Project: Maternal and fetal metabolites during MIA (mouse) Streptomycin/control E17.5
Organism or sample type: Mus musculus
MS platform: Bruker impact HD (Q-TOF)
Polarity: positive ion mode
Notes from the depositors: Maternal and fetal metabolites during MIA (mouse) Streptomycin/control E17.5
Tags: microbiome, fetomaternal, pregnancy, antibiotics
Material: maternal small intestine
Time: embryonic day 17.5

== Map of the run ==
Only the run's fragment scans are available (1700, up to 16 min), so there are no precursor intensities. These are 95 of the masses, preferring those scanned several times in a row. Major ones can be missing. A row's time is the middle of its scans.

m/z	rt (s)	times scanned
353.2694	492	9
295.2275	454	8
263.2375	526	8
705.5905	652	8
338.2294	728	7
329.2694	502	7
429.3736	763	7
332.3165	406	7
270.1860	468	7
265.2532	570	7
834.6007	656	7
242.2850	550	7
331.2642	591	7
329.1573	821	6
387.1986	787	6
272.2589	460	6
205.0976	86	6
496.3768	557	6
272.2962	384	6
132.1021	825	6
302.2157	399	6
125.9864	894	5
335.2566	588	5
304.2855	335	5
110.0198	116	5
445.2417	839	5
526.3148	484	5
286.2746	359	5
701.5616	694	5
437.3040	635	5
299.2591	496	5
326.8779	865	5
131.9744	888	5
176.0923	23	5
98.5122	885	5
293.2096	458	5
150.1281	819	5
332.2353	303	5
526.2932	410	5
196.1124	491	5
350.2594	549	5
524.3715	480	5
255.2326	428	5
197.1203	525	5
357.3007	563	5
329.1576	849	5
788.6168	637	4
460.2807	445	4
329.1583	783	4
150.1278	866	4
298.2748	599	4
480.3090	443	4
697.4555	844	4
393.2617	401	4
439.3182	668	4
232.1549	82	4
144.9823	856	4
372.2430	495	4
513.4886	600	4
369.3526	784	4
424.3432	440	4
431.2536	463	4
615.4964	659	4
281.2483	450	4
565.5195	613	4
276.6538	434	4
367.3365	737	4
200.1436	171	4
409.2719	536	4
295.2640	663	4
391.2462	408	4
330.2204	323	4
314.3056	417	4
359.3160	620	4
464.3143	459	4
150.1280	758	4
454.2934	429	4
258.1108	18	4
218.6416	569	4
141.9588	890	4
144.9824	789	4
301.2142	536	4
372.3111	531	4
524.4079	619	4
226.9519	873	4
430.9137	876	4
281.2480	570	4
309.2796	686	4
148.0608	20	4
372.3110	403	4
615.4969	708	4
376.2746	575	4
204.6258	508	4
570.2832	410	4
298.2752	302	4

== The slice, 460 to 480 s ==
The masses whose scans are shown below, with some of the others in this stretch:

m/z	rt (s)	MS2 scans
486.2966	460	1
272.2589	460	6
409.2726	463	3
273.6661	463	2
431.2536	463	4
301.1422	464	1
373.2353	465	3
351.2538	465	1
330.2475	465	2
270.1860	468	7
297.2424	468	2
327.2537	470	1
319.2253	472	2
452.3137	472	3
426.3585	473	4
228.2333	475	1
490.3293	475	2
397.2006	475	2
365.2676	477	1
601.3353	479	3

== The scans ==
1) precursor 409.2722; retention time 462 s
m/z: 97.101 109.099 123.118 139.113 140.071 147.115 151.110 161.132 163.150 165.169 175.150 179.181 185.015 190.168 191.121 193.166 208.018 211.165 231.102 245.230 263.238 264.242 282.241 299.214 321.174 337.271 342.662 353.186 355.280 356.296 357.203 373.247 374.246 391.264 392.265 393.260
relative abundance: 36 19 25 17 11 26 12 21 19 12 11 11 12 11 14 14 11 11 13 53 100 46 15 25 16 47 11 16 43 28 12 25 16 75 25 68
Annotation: Low-mass fragments fit 140.071 C7H10NO2+, 139.113 C9H15O+, 97.101 C7H13+.

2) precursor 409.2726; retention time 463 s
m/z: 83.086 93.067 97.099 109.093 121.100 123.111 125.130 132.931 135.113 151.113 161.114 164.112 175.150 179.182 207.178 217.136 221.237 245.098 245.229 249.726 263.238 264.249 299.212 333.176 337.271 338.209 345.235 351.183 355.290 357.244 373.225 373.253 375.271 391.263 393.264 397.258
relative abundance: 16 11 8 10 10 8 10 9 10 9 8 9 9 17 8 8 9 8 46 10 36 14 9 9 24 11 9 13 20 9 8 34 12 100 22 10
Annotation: Losses from the precursor: H2O to 391.263. Low-mass fragments fit 135.113 C5H15N2O2+, 83.086 C6H11+.

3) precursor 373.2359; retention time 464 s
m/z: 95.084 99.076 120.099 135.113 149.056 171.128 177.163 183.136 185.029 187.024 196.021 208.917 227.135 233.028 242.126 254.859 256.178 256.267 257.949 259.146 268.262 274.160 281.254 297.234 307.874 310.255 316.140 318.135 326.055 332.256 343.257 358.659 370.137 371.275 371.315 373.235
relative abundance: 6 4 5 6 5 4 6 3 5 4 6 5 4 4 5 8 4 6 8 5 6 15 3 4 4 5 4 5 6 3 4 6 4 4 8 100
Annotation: Composition C21H34NaO4+; not identified further. This ion alone may not settle the call.

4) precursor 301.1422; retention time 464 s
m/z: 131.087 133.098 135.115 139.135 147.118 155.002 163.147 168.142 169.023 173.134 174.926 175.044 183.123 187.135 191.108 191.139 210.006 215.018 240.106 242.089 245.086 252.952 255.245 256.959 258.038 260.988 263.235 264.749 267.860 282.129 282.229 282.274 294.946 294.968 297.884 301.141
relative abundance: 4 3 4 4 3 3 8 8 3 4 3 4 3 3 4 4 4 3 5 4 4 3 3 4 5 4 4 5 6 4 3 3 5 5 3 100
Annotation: Low-mass fragments fit 147.118 C11H15+, 133.098 C5H13N2O2+.

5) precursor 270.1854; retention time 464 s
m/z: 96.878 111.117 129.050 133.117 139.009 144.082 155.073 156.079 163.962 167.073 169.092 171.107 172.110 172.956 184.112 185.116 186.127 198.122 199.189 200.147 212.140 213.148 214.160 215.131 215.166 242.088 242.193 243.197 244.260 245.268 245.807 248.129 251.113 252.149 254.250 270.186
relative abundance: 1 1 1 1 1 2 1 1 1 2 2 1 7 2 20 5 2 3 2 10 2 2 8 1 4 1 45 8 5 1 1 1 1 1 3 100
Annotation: Composition C18H24NO+; not identified further. This scan alone may not settle the call.

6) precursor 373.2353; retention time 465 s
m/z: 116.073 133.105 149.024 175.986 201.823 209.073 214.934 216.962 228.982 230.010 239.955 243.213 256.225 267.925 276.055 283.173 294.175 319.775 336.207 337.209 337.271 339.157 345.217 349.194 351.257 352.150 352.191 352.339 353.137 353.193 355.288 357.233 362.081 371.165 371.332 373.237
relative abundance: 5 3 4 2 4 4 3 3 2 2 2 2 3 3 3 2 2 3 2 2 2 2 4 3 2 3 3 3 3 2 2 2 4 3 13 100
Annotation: Composition C21H34NaO4+; not identified further. This ion alone may not settle the call.

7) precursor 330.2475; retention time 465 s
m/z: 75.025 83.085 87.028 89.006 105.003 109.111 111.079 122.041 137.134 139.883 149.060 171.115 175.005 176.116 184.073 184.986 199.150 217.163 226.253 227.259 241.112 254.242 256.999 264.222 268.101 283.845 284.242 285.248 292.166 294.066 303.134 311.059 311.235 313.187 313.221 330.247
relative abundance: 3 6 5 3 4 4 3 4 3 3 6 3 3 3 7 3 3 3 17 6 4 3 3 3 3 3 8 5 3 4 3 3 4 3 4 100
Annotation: Losses from the precursor: NH3 to 313.221, CH2O2 to 284.242.

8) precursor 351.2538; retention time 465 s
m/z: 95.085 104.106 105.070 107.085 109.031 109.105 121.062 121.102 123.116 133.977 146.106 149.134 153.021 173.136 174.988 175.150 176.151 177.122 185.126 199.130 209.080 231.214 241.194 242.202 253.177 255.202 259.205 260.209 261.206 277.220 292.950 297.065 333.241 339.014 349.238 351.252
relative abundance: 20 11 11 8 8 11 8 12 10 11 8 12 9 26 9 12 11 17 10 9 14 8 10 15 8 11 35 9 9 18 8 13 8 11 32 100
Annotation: Composition C21H35O4+; not identified further.

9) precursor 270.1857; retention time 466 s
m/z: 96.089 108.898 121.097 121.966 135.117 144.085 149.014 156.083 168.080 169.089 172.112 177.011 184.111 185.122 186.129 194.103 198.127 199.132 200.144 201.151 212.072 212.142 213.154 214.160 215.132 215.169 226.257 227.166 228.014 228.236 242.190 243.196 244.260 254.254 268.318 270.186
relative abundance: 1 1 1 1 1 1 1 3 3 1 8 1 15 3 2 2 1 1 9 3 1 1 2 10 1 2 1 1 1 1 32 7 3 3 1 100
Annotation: C18H24NO+; most likely C18H23NO as [M+H]+. No structure assigned. This scan alone may not settle the call. Confidence 0.84.
Peak formulas, by exact mass: 270.186: C18H24NO+ (precursor) | 242.190: C17H24N+ (CO lost) | 214.160: C15H20N+ (C3H4O lost) | 200.144: C14H18N+ (C4H6O lost) | 186.129: C13H16N+ (C5H8O lost) | 172.112: C12H14N+ (C6H10O lost)

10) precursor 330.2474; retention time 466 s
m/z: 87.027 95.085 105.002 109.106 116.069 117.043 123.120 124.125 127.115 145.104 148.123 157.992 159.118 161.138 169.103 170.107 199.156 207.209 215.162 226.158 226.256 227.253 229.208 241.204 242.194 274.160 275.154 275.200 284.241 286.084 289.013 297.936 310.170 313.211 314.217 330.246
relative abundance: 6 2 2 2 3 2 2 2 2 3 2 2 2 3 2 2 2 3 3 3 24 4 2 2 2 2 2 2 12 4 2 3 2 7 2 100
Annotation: Tentative composition C18H36NO2S+. This scan alone may not settle the call.

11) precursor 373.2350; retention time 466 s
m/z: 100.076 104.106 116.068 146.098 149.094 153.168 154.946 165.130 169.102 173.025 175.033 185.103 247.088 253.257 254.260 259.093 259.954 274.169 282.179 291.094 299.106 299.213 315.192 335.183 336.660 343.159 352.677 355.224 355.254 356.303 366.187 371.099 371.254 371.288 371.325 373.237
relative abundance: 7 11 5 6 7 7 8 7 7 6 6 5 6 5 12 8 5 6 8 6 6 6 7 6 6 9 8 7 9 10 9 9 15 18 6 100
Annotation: Composition C21H34NaO4+; not identified further. This ion alone may not settle the call.

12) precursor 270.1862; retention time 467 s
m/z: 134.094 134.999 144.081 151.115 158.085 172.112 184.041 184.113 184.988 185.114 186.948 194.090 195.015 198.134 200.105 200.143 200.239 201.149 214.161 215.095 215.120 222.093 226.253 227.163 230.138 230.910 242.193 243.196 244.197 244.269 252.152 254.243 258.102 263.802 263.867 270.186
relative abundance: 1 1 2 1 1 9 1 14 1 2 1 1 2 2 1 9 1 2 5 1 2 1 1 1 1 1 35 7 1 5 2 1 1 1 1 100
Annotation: Tentative composition C18H24NO+. This scan alone may not settle the call.

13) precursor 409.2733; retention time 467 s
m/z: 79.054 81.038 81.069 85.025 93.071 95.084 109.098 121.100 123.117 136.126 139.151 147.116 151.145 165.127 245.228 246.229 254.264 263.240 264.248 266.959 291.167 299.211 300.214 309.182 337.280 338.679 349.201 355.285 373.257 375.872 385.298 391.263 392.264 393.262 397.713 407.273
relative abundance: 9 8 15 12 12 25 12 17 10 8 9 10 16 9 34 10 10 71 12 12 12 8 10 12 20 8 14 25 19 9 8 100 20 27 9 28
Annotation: Tentative composition C27H37O3+. Some main peaks are unassigned, so the spectrum may be mixed.

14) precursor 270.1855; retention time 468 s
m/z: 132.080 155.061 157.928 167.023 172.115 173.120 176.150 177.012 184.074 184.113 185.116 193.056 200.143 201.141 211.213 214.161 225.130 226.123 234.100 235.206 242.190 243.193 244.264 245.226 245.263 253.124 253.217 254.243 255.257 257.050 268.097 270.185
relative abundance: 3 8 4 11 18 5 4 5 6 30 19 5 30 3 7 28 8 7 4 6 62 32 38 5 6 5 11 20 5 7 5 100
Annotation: Tentative composition C18H24NO+.

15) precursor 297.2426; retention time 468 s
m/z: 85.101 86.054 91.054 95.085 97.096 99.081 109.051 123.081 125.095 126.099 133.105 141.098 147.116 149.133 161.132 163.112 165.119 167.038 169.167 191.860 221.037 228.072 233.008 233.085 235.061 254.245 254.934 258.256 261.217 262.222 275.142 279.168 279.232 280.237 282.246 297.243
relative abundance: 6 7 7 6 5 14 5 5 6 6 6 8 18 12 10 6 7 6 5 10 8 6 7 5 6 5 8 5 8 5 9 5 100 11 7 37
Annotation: Composition C18H33O3+; not identified further. Confidence 1.00.
Peak formulas, by exact mass: 297.243: C18H33O3+ (precursor) | 279.232: C18H31O2+ (H2O lost) | 163.112: C11H15O+ | 161.132: C12H17+ | 149.133: C11H17+ (C7H16O3 lost) | 147.116: C11H15+ | 123.081: C8H11O+ (C10H22O2 lost) | 99.081: C6H11O+ (C12H22O2 lost) | 95.085: C7H11+ | 91.054: C7H7+ | 85.101: C6H13+

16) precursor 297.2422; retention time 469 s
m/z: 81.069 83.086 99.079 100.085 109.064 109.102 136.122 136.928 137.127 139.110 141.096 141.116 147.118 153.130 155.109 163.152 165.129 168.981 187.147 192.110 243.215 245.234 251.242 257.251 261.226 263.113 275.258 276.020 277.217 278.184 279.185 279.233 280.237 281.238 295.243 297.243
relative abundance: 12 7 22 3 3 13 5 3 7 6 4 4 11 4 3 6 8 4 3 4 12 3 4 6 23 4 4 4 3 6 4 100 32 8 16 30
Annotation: Composition C18H33O3+; not identified further. This scan alone may not settle the call. Confidence 0.98.
Peak formulas, by exact mass: 297.243: C18H33O3+ (precursor) | 279.233: C18H31O2+ (H2O lost) | 147.118: C11H15+ | 109.102: C8H13+ (C10H20O3 lost) | 83.086: C6H11+ | 81.069: C6H9+

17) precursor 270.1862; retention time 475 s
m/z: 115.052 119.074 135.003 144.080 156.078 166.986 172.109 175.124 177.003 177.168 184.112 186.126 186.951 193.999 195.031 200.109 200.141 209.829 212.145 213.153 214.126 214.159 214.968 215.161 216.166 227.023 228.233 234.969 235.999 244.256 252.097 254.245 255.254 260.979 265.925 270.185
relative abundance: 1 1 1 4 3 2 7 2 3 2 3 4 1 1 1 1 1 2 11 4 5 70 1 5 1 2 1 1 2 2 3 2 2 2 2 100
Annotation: C18H24NO+; most likely C18H23NO as [M+H]+. No structure assigned. This scan alone may not settle the call. Confidence 0.84.
Peak formulas, by exact mass: 270.185: C18H24NO+ (precursor) | 214.159: C15H20N+ (C3H4O lost) | 184.112: C13H14N+ (C5H10O lost)

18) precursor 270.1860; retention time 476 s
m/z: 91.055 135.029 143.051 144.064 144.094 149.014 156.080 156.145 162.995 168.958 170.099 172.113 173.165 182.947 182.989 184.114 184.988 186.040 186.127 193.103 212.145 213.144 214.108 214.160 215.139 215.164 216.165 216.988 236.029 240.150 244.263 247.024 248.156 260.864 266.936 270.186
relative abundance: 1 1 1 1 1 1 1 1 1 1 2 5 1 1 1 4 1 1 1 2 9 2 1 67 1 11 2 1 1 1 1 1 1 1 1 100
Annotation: C18H24NO+; most likely C18H23NO as [M+H]+. No structure assigned. This scan alone may not settle the call. Confidence 0.84.
Peak formulas, by exact mass: 270.186: C18H24NO+ (precursor) | 214.160: C15H20N+ (C3H4O lost) | 172.113: C12H14N+ (C6H10O lost)

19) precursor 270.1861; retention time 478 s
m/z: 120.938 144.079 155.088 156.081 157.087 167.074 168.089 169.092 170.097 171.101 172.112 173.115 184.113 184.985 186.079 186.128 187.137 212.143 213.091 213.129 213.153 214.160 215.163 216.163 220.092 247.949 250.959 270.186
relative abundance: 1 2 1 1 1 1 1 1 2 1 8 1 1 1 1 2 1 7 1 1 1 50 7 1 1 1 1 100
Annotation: C18H24NO+; most likely C18H23NO as [M+H]+. No structure assigned. Confidence 0.88.
Peak formulas, by exact mass: 270.186: C18H24NO+ (precursor) | 214.160: C15H20N+ (C3H4O lost) | 212.143: C15H18N+ (C3H6O lost) | 186.128: C13H16N+ (C5H8O lost) | 172.112: C12H14N+ (C6H10O lost)

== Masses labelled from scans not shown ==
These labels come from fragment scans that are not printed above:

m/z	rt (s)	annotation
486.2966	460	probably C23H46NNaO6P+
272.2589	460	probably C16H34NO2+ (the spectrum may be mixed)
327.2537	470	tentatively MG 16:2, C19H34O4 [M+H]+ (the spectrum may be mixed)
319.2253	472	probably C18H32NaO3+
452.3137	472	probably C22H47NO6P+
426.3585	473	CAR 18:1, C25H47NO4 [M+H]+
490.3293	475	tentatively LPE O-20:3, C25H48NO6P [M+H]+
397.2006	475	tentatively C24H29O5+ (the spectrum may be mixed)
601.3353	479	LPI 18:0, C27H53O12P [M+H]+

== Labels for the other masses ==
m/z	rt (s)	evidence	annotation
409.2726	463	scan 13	tentatively C27H37O3+ (the spectrum may be mixed)
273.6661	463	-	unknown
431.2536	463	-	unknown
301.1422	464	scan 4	unknown
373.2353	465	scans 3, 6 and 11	probably C21H34NaO4+
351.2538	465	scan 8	probably C21H35O4+
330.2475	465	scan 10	tentatively C18H36NO2S+
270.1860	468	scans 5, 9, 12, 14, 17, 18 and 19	probably C18H23NO [M+H]+
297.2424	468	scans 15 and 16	C18H33O3+
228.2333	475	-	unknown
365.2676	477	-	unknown